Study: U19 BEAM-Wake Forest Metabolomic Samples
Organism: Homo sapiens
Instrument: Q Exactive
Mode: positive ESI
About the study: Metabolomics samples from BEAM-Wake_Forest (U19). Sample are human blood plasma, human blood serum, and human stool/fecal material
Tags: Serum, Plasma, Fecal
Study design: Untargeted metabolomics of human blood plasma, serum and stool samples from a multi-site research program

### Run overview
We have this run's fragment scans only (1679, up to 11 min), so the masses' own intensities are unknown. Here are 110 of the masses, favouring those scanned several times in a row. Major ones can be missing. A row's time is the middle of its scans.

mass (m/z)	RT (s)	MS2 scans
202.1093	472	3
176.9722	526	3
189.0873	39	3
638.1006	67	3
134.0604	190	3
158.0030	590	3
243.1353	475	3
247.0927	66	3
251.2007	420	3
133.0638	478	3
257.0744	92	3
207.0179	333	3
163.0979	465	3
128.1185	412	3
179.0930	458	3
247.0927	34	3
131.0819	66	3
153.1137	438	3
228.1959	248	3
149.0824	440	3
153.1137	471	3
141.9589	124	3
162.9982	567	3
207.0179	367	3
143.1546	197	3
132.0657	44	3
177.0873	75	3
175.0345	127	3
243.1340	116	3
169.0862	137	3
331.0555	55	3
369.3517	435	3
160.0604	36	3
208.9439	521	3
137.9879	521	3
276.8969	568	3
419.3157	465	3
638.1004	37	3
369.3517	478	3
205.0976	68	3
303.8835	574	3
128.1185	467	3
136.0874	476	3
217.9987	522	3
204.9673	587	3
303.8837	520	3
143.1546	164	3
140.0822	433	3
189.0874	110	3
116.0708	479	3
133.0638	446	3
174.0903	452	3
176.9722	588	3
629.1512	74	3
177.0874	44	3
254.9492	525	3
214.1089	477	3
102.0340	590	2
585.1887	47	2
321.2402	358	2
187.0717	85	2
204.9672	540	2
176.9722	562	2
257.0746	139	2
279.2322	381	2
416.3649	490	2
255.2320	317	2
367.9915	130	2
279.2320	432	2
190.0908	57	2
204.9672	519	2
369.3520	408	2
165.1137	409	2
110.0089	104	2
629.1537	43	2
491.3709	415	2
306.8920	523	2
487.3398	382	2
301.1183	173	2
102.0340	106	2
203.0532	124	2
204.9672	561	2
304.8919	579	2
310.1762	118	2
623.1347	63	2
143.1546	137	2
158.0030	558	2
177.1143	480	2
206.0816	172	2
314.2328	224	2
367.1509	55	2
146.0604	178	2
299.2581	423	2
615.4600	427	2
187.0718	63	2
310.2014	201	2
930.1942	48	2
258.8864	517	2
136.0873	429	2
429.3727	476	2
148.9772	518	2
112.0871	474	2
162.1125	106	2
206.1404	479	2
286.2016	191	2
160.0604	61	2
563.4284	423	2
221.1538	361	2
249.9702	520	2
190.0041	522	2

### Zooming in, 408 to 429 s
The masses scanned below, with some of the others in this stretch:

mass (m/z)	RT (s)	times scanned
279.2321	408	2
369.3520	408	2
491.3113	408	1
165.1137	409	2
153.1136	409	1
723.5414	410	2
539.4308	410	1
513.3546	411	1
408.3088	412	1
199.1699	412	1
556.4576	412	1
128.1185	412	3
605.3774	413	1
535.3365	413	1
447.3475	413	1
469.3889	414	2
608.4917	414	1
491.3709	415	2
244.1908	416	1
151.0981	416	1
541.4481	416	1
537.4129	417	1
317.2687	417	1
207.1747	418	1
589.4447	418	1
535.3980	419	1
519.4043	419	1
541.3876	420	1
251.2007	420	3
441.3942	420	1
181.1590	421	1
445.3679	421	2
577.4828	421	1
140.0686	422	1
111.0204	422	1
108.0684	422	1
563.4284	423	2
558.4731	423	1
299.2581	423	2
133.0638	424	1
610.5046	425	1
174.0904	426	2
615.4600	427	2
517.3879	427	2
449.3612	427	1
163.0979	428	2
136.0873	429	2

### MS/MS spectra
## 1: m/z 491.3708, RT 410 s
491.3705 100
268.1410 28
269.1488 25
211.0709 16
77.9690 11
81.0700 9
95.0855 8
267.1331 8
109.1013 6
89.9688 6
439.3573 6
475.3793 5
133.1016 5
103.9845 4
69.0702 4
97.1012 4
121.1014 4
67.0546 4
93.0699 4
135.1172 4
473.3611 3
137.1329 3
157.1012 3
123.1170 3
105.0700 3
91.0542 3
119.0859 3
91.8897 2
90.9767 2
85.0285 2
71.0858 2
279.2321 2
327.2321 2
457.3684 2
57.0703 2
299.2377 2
Mass differences fit H2O to 473.3611. By mass alone: 157.1012 C12H13+, 137.1329 C10H17+, 135.1172 C10H15+, 133.1016 C10H13+, 123.1170 C9H15+, 121.1014 C9H13+, 119.0859 C9H11+, 109.1013 C8H13+, 105.0700 C8H9+, 97.1012 C7H13+, 95.0855 C7H11+, 93.0699 C7H9+, 91.0542 C7H7+, 85.0285 C4H5O2+, 81.0700 C6H9+, 71.0858 C5H11+, 69.0702 C5H9+, 67.0546 C5H7+, 57.0703 C4H9+. No confident formula. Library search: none.

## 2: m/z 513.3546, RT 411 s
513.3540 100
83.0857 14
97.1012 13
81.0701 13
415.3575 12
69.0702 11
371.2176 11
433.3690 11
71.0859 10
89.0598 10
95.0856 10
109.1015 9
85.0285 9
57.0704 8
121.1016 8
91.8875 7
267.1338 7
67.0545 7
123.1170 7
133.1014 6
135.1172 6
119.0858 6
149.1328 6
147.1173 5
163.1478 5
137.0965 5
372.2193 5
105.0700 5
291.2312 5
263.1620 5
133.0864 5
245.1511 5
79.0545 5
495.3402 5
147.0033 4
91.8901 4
Best ion formula, uncertain: C27H49N2O7+. This scan alone may not settle the call. (p = 0.73).
Assigned peaks: m/z 57.0704 C4H9+; m/z 67.0545 C5H7+; m/z 69.0702 C5H9+; m/z 71.0859 C5H11+; m/z 79.0545 C6H7+; m/z 81.0701 C6H9+; m/z 83.0857 C6H11+; m/z 85.0285 C4H5O2+; m/z 95.0856 C7H11+; m/z 97.1012 C7H13+; m/z 105.0700 C8H9+; m/z 109.1015 C8H13+; m/z 119.0858 C9H11+; m/z 121.1016 C9H13+; m/z 123.1170 C9H15+; m/z 133.1014 C10H13+; m/z 135.1172 C10H15+; m/z 137.0965 C9H13O+; m/z 147.0033 C3H3N2O5+; m/z 147.1173 C11H15+; m/z 149.1328 C11H17+; m/z 163.1478 C12H19+; m/z 267.1338 C13H19N2O4+; m/z 371.2176 C18H31N2O6+; m/z 513.3540 C27H49N2O7+ (precursor)

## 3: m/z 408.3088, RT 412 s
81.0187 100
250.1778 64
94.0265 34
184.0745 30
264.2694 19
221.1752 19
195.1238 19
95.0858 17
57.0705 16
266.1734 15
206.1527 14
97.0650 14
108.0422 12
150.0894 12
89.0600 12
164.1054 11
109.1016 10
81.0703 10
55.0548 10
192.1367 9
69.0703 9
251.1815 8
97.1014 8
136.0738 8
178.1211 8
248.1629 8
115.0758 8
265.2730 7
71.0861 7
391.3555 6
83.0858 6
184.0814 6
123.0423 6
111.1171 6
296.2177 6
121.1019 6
By mass alone: 115.0758 C6H11O2+, 111.1171 C8H15+, 109.1016 C8H13+, 97.1014 C7H13+, 97.0650 C6H9O+, 95.0858 C7H11+, 89.0600 C4H9O2+, 83.0858 C6H11+, 81.0703 C6H9+, 71.0861 C5H11+, 69.0703 C5H9+, 57.0705 C4H9+, 55.0548 C4H7+. No confident formula. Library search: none.

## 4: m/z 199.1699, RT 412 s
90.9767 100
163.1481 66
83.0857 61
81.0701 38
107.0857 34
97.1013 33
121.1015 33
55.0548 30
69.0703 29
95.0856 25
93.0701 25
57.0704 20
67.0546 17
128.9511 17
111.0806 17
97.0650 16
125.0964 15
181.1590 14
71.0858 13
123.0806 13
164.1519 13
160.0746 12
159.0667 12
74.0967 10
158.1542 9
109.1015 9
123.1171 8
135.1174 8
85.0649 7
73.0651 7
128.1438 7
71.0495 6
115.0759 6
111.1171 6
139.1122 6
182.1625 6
Composition C12H23O2+; not identified further. (p = 1.00).
Assigned peaks: m/z 55.0548 C4H7+; m/z 57.0704 C4H9+; m/z 67.0546 C5H7+; m/z 69.0703 C5H9+; m/z 71.0495 C4H7O+; m/z 71.0858 C5H11+; m/z 73.0651 C4H9O+; m/z 81.0701 C6H9+; m/z 83.0857 C6H11+; m/z 85.0649 C5H9O+; m/z 93.0701 C7H9+; m/z 95.0856 C7H11+; m/z 97.0650 C6H9O+; m/z 97.1013 C7H13+; m/z 107.0857 C8H11+; m/z 109.1015 C8H13+ (C4H10O2 lost); m/z 111.0806 C7H11O+ (C5H12O lost); m/z 111.1171 C8H15+ (C4H8O2 lost); m/z 115.0759 C6H11O2+ (C6H12 lost); m/z 121.1015 C9H13+; m/z 123.1171 C9H15+ (C3H8O2 lost); m/z 125.0964 C8H13O+ (C4H10O lost); m/z 135.1174 C10H15+; m/z 139.1122 C9H15O+ (C3H8O lost); m/z 163.1481 C12H19+ (2 H2O lost); m/z 181.1590 C12H21O+ (H2O lost)

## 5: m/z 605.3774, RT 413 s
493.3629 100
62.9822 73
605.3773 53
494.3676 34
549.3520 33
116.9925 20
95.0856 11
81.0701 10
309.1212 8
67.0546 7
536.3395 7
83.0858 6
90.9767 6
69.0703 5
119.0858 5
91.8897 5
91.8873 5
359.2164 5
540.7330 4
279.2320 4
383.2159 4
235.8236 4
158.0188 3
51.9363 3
By mass alone: 119.0858 C9H11+, 95.0856 C7H11+, 83.0858 C6H11+, 81.0701 C6H9+, 69.0703 C5H9+, 67.0546 C5H7+. No confident formula. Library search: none.

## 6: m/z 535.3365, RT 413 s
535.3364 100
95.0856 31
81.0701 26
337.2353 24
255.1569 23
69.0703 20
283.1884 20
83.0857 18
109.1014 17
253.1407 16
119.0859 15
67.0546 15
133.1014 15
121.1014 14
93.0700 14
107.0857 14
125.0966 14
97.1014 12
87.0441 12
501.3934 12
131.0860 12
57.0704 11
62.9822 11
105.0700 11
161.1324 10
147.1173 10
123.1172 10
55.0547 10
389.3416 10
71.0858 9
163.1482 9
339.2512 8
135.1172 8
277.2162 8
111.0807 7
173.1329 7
Best ion formula, uncertain: C27H48N2NaO7+. Another ion of the same compound would help confirm this. (p = 0.73).
Assigned peaks: m/z 55.0547 C4H7+; m/z 57.0704 C4H9+; m/z 67.0546 C5H7+; m/z 69.0703 C5H9+; m/z 71.0858 C5H11+; m/z 81.0701 C6H9+; m/z 83.0857 C6H11+; m/z 87.0441 C4H7O2+; m/z 93.0700 C7H9+; m/z 95.0856 C7H11+; m/z 97.1014 C7H13+; m/z 105.0700 C8H9+; m/z 107.0857 C8H11+; m/z 109.1014 C8H13+; m/z 111.0807 C7H11O+; m/z 119.0859 C9H11+; m/z 121.1014 C9H13+; m/z 123.1172 C9H15+; m/z 125.0966 C8H13O+; m/z 131.0860 C10H11+; m/z 133.1014 C10H13+; m/z 135.1172 C10H15+; m/z 147.1173 C11H15+; m/z 161.1324 C12H17+; m/z 163.1482 C12H19+; m/z 173.1329 C13H17+; m/z 255.1569 C12H24NaO4+; m/z 277.2162 C18H29O2+; m/z 283.1884 C14H28NaO4+; m/z 337.2353 C18H34NaO4+; m/z 339.2512 C18H36NaO4+; m/z 389.3416 C26H45O2+; m/z 535.3364 C27H48N2NaO7+ (precursor)

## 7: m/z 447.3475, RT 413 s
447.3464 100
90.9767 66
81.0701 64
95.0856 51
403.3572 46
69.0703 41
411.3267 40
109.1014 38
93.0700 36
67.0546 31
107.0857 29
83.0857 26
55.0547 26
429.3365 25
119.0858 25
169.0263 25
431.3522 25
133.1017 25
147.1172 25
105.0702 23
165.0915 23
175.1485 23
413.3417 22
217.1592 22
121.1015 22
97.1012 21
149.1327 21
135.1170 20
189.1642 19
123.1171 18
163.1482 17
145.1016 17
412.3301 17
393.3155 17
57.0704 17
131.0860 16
Best ion formula, uncertain: C28H47O4+. (p = 0.89).
Assigned peaks: m/z 55.0547 C4H7+; m/z 57.0704 C4H9+; m/z 67.0546 C5H7+; m/z 69.0703 C5H9+; m/z 81.0701 C6H9+; m/z 83.0857 C6H11+; m/z 93.0700 C7H9+; m/z 95.0856 C7H11+; m/z 97.1012 C7H13+; m/z 105.0702 C8H9+; m/z 107.0857 C8H11+; m/z 109.1014 C8H13+; m/z 119.0858 C9H11+; m/z 121.1015 C9H13+; m/z 123.1171 C9H15+; m/z 131.0860 C10H11+; m/z 133.1017 C10H13+; m/z 135.1170 C10H15+; m/z 145.1016 C11H13+; m/z 147.1172 C11H15+; m/z 149.1327 C11H17+; m/z 163.1482 C12H19+; m/z 165.0915 C10H13O2+; m/z 175.1485 C13H19+; m/z 189.1642 C14H21+; m/z 217.1592 C15H21O+; m/z 393.3155 C28H41O+ (3 H2O lost); m/z 403.3572 C27H47O2+ (CO2 lost); m/z 411.3267 C28H43O2+ (2 H2O lost); m/z 429.3365 C28H45O3+ (H2O lost); m/z 447.3464 C28H47O4+ (precursor)

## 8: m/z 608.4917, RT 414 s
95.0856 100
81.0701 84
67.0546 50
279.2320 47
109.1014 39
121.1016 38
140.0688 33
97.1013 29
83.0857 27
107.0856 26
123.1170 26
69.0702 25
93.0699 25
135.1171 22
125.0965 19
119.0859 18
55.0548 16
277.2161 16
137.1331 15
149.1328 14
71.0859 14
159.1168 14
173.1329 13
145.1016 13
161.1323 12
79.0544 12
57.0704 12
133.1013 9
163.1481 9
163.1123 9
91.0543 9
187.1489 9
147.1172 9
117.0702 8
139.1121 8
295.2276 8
Ranked ion formulas (unconfirmed): C33H70NO6S+, score 0.57. Under C33H70NO6S+: assigned ions: 295.2276 C18H31O3+, 279.2320 C18H31O2+, 277.2161 C18H29O2+, 187.1489 C14H19+, 173.1329 C13H17+, 163.1481 C12H19+, 163.1123 C11H15O+, 161.1323 C12H17+, 159.1168 C12H15+, 149.1328 C11H17+, 147.1172 C11H15+, 145.1016 C11H13+, 139.1121 C9H15O+, 137.1331 C10H17+, 135.1171 C10H15+, 133.1013 C10H13+, 125.0965 C8H13O+, 123.1170 C9H15+, 121.1016 C9H13+, 119.0859 C9H11+, 117.0702 C9H9+, 109.1014 C8H13+, 107.0856 C8H11+, 97.1013 C7H13+, 95.0856 C7H11+, 93.0699 C7H9+, 91.0543 C7H7+, 83.0857 C6H11+, 81.0701 C6H9+, 79.0544 C6H7+, 71.0859 C5H11+, 69.0702 C5H9+, 67.0546 C5H7+, 57.0704 C4H9+, 55.0548 C4H7+. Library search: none.

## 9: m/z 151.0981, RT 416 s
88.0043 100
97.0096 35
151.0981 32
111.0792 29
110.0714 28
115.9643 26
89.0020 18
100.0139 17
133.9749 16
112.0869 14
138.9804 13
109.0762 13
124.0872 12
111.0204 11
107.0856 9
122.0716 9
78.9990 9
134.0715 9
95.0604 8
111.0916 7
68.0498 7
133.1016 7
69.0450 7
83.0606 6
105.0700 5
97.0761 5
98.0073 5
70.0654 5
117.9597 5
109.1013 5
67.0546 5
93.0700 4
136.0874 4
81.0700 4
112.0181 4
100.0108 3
Composition C7H11N4+; not identified further. This scan alone may not settle the call. Some main peaks are unassigned, so the spectrum may be mixed.

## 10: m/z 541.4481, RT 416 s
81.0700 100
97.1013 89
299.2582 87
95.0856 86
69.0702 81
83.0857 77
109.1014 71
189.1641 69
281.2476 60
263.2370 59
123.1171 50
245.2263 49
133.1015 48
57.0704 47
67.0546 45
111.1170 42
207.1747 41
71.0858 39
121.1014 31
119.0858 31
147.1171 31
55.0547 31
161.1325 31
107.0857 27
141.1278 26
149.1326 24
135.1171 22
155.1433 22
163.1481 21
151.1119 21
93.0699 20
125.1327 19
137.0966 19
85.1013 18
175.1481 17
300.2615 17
Ranked ion formulas (unconfirmed): C32H61O6+, score 0.51. The first would be C32H60O6 as [M+H]+. Under C32H61O6+: assigned product ions: 299.2582 C18H35O3+, 281.2476 C18H33O2+, 263.2370 C18H31O+, 245.2263 C18H29+, 207.1747 C14H23O+, 189.1641 C14H21+, 175.1481 C13H19+, 163.1481 C12H19+, 161.1325 C12H17+, 155.1433 C10H19O+, 151.1119 C10H15O+, 149.1326 C11H17+, 147.1171 C11H15+, 141.1278 C9H17O+, 137.0966 C9H13O+, 135.1171 C10H15+, 133.1015 C10H13+, 125.1327 C9H17+, 123.1171 C9H15+, 121.1014 C9H13+, 119.0858 C9H11+, 111.1170 C8H15+, 109.1014 C8H13+, 107.0857 C8H11+, 97.1013 C7H13+, 95.0856 C7H11+, 93.0699 C7H9+, 85.1013 C6H13+, 83.0857 C6H11+, 81.0700 C6H9+, 71.0858 C5H11+, 69.0702 C5H9+, 67.0546 C5H7+, 57.0704 C4H9+, 55.0547 C4H7+. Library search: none.

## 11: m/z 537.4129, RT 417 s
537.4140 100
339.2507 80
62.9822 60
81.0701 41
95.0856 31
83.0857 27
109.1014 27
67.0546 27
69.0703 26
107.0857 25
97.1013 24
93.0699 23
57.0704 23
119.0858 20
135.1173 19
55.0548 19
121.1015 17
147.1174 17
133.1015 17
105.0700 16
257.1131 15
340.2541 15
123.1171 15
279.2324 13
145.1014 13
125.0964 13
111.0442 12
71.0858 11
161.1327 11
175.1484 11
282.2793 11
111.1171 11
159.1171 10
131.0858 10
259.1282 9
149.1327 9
By mass alone: 161.1327 C12H17+, 159.1171 C12H15+, 149.1327 C11H17+, 147.1174 C11H15+, 145.1014 C11H13+, 135.1173 C10H15+, 133.1015 C10H13+, 131.0858 C10H11+, 125.0964 C8H13O+, 123.1171 C9H15+, 121.1015 C9H13+, 119.0858 C9H11+, 111.1171 C8H15+, 111.0442 C6H7O2+, 109.1014 C8H13+, 107.0857 C8H11+, 105.0700 C8H9+, 97.1013 C7H13+, 95.0856 C7H11+, 93.0699 C7H9+, 83.0857 C6H11+, 81.0701 C6H9+, 71.0858 C5H11+, 69.0703 C5H9+, 67.0546 C5H7+, 57.0704 C4H9+, 55.0548 C4H7+. No confident formula. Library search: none.

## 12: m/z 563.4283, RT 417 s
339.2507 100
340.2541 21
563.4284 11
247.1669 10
Best ion formula, uncertain: C32H60NaO6+. (p = 0.59).
Assigned peaks: m/z 247.1669 C14H24NaO2+; m/z 339.2507 C18H36NaO4+; m/z 563.4284 C32H60NaO6+ (precursor)

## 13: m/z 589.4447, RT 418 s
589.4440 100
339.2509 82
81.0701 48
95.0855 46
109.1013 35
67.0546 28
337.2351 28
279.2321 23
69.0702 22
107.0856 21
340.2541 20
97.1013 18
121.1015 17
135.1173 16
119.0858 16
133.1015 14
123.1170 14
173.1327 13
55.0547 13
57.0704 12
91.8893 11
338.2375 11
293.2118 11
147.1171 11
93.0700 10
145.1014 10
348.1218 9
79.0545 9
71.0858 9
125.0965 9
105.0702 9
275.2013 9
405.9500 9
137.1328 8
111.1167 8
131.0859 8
By mass alone: 173.1327 C13H17+, 147.1171 C11H15+, 145.1014 C11H13+, 137.1328 C10H17+, 135.1173 C10H15+, 133.1015 C10H13+, 131.0859 C10H11+, 125.0965 C8H13O+, 123.1170 C9H15+, 121.1015 C9H13+, 119.0858 C9H11+, 111.1167 C8H15+, 109.1013 C8H13+, 107.0856 C8H11+, 105.0702 C8H9+, 97.1013 C7H13+, 95.0855 C7H11+, 93.0700 C7H9+, 81.0701 C6H9+, 79.0545 C6H7+, 71.0858 C5H11+, 69.0702 C5H9+, 67.0546 C5H7+, 57.0704 C4H9+, 55.0547 C4H7+. Ranked ion formulas (unconfirmed): C34H62NaO6+, score 0.16. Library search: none.

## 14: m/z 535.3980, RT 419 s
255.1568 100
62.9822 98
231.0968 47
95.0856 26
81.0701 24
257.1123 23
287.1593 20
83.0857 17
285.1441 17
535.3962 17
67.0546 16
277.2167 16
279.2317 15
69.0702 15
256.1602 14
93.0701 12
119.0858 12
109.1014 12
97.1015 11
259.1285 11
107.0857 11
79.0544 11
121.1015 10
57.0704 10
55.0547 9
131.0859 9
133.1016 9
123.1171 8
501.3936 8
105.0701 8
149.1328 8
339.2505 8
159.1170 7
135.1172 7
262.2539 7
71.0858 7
Best ion formula, uncertain: C32H55O6+. Another ion of the same compound would help confirm this.

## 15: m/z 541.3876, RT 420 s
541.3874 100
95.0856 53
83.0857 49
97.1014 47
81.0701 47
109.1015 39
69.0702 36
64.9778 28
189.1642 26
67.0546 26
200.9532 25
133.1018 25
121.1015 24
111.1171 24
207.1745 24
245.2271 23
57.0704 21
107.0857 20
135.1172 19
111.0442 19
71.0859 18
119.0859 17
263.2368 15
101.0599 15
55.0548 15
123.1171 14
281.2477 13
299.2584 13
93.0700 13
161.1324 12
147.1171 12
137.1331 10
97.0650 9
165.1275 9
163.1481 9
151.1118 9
Best ion formula, uncertain: C32H54NaO5+. Another ion of the same compound would help confirm this. (p = 0.65).
Assigned peaks: m/z 55.0548 C4H7+; m/z 57.0704 C4H9+; m/z 67.0546 C5H7+; m/z 69.0702 C5H9+; m/z 71.0859 C5H11+; m/z 81.0701 C6H9+; m/z 83.0857 C6H11+; m/z 93.0700 C7H9+; m/z 95.0856 C7H11+; m/z 97.0650 C6H9O+; m/z 97.1014 C7H13+; m/z 101.0599 C5H9O2+; m/z 107.0857 C8H11+; m/z 109.1015 C8H13+; m/z 111.0442 C6H7O2+; m/z 111.1171 C8H15+; m/z 119.0859 C9H11+; m/z 121.1015 C9H13+; m/z 123.1171 C9H15+; m/z 133.1018 C10H13+; m/z 135.1172 C10H15+; m/z 137.1331 C10H17+; m/z 147.1171 C11H15+; m/z 151.1118 C10H15O+; m/z 161.1324 C12H17+; m/z 163.1481 C12H19+; m/z 165.1275 C11H17O+; m/z 189.1642 C14H21+; m/z 207.1745 C14H23O+; m/z 245.2271 C18H29+; m/z 263.2368 C18H31O+; m/z 281.2477 C18H33O2+; m/z 299.2584 C18H35O3+; m/z 541.3874 C32H54NaO5+ (precursor)

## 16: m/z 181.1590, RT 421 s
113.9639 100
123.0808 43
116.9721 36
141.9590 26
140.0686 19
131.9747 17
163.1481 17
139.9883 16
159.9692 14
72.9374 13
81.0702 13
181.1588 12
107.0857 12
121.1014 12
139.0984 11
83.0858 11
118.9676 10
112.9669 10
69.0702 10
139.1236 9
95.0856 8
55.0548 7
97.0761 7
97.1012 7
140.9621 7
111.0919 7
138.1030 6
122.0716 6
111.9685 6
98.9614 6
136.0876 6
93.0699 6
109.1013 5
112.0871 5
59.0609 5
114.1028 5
Best ion formula, uncertain: C12H21O+. Some main peaks are unassigned, so the spectrum may be mixed.

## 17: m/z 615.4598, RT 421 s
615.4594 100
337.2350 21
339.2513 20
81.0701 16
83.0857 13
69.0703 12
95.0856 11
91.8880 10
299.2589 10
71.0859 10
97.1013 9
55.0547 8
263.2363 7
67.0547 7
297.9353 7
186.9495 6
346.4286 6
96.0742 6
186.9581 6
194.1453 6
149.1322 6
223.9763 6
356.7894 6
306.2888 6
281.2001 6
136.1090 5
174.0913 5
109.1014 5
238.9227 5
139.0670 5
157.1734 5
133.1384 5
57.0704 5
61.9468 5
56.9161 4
Best ion formula, uncertain: C36H64NaO6+. (p = 0.54).
Assigned peaks: m/z 55.0547 C4H7+; m/z 57.0704 C4H9+; m/z 67.0547 C5H7+; m/z 69.0703 C5H9+; m/z 71.0859 C5H11+; m/z 81.0701 C6H9+; m/z 83.0857 C6H11+; m/z 95.0856 C7H11+; m/z 97.1013 C7H13+; m/z 109.1014 C8H13+; m/z 149.1322 C11H17+; m/z 299.2589 C18H35O3+; m/z 337.2350 C18H34NaO4+; m/z 339.2513 C18H36NaO4+; m/z 615.4594 C36H64NaO6+ (precursor)

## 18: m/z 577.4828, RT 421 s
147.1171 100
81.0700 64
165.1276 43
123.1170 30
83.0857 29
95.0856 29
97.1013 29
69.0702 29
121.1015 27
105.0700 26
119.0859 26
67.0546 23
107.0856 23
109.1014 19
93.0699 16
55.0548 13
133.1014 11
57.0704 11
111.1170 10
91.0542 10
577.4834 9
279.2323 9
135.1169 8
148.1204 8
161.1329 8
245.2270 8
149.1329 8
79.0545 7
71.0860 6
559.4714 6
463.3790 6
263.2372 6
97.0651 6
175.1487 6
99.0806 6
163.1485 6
Best ion formula, uncertain: C36H65O5+. This spectrum alone may not be enough to confirm it. (p = 0.74).
Assigned peaks: m/z 55.0548 C4H7+; m/z 57.0704 C4H9+; m/z 67.0546 C5H7+; m/z 69.0702 C5H9+; m/z 71.0860 C5H11+; m/z 79.0545 C6H7+; m/z 81.0700 C6H9+; m/z 83.0857 C6H11+; m/z 91.0542 C7H7+; m/z 93.0699 C7H9+; m/z 95.0856 C7H11+; m/z 97.0651 C6H9O+; m/z 97.1013 C7H13+; m/z 99.0806 C6H11O+; m/z 105.0700 C8H9+; m/z 107.0856 C8H11+; m/z 109.1014 C8H13+; m/z 111.1170 C8H15+; m/z 119.0859 C9H11+; m/z 121.1015 C9H13+; m/z 123.1170 C9H15+; m/z 133.1014 C10H13+; m/z 135.1169 C10H15+; m/z 147.1171 C11H15+; m/z 149.1329 C11H17+; m/z 161.1329 C12H17+; m/z 163.1485 C12H19+; m/z 165.1276 C11H17O+; m/z 175.1487 C13H19+; m/z 245.2270 C18H29+; m/z 263.2372 C18H31O+; m/z 279.2323 C18H31O2+; m/z 463.3790 C29H51O4+; m/z 559.4714 C36H63O4+ (H2O lost); m/z 577.4834 C36H65O5+ (precursor)

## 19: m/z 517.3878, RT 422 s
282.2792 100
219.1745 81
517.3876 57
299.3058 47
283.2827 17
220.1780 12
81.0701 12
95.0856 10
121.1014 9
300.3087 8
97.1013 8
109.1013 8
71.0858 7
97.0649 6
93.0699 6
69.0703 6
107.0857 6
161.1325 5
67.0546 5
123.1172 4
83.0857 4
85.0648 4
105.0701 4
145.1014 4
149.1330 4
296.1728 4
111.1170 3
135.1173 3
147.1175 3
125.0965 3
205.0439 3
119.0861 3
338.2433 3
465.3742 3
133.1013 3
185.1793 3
Best ion formula, uncertain: C32H53O5+. This scan alone may not settle the call. Some main peaks are unassigned, so the spectrum may be mixed.

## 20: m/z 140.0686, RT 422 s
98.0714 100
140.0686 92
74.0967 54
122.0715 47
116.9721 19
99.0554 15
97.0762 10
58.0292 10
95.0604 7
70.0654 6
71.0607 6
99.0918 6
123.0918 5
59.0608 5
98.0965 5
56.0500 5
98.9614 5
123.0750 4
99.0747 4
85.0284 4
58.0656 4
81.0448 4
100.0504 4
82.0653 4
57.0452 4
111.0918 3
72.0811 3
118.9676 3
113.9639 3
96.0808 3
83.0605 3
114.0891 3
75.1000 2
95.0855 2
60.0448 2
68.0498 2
By mass alone: 99.0554 C4H7N2O+, 98.0714 C4H8N3+, 95.0604 C5H7N2+, 71.0607 C3H7N2+, 70.0654 C4H8N+, 59.0608 C2H7N2+, 58.0292 C2H4NO+. No confident formula. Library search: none.

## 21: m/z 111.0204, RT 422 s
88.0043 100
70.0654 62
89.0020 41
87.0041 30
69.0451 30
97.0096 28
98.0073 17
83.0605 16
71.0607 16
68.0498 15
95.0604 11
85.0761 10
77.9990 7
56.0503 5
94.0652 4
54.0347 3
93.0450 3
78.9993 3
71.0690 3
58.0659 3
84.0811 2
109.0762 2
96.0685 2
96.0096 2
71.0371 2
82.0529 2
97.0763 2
No confident formula. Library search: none.

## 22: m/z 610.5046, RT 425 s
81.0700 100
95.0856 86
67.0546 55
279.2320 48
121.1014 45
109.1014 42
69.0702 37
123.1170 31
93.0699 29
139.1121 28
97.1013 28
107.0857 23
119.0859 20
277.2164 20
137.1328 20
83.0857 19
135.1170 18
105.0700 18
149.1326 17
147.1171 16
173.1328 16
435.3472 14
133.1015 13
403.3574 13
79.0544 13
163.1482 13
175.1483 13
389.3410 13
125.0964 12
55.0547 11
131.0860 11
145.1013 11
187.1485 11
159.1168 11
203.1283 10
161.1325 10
A weak lead: FA 36:4;O4, C36H64O6, [M+NH4]+. (p = 0.52).
Assigned peaks: m/z 55.0547 C4H7+; m/z 67.0546 C5H7+; m/z 69.0702 C5H9+; m/z 79.0544 C6H7+; m/z 81.0700 C6H9+; m/z 83.0857 C6H11+; m/z 93.0699 C7H9+; m/z 95.0856 C7H11+; m/z 97.1013 C7H13+; m/z 105.0700 C8H9+; m/z 107.0857 C8H11+; m/z 109.1014 C8H13+; m/z 119.0859 C9H11+; m/z 121.1014 C9H13+; m/z 123.1170 C9H15+; m/z 125.0964 C8H13O+; m/z 131.0860 C10H11+; m/z 133.1015 C10H13+; m/z 135.1170 C10H15+; m/z 137.1328 C10H17+; m/z 139.1121 C9H15O+; m/z 145.1013 C11H13+; m/z 147.1171 C11H15+; m/z 149.1326 C11H17+; m/z 159.1168 C12H15+; m/z 161.1325 C12H17+; m/z 163.1482 C12H19+; m/z 173.1328 C13H17+; m/z 175.1483 C13H19+; m/z 187.1485 C14H19+; m/z 203.1283 C10H19O4+; m/z 277.2164 C18H29O2+; m/z 279.2320 C18H31O2+; m/z 389.3410 C26H45O2+; m/z 403.3574 C27H47O2+; m/z 435.3472 C27H47O4+

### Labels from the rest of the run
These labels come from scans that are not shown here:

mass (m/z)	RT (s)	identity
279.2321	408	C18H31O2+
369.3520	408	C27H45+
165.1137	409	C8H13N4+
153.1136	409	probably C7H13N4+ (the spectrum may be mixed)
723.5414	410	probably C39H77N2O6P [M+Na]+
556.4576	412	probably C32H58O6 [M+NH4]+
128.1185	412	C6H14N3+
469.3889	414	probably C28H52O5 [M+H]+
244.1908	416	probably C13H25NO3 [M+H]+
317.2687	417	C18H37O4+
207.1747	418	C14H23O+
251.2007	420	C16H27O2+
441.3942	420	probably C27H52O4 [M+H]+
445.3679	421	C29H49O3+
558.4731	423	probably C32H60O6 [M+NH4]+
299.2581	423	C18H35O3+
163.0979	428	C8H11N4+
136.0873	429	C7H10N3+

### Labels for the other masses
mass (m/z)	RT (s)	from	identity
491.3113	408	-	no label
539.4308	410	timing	probably [M+H]+ of the molecule that gives 556.4576 (C32H58O6)
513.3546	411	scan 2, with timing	tentatively C27H49N2O7+, though it may just be [M+2Na-H]+ of the molecule that gives 469.3889 (C28H52O5)
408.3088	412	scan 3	no label
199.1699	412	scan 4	C12H23O2+
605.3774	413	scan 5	no label
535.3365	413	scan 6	tentatively C27H48N2NaO7+
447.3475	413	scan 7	tentatively C28H47O4+
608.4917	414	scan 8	no label
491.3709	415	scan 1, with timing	probably [M+Na]+ of the molecule that gives 469.3889 (C28H52O5)
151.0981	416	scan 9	probably C7H11N4+ (the spectrum may be mixed)
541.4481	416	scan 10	no label
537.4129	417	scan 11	no label
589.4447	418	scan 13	no label
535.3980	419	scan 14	tentatively C32H55O6+
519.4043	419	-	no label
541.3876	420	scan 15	tentatively C32H54NaO5+
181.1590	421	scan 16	tentatively C12H21O+ (the spectrum may be mixed)
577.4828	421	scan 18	tentatively C36H65O5+
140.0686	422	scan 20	no label
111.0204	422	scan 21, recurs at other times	no label (perhaps background, or a peak's tail)
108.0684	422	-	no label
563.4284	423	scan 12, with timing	probably [M+Na]+ of the molecule that gives 558.4731 (C32H60O6)
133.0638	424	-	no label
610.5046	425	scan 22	tentatively FA 36:4;O4, C36H64O6 [M+NH4]+
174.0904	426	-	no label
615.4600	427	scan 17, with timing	probably [M+Na]+ of the molecule that gives 610.5046 (tentatively FA 36:4;O4)
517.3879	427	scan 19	tentatively C32H53O5+ (the spectrum may be mixed)
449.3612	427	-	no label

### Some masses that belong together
- At 412 s, 2 masses probably come from one molecule, C32H58O6: 556.4576 [M+NH4]+ and 539.4308 [M+H]+.
- At 414 s, 2 masses probably come from one molecule, C28H52O5: 469.3889 [M+H]+ and 491.3709 [M+Na]+.
- At 423 s, 2 masses probably come from one molecule, C32H60O6: 558.4731 [M+NH4]+ and 563.4284 [M+Na]+.
- At 425 s, 2 masses probably come from one molecule, tentatively FA 36:4;O4 (C36H64O6): 610.5046 [M+NH4]+ and 615.4600 [M+Na]+.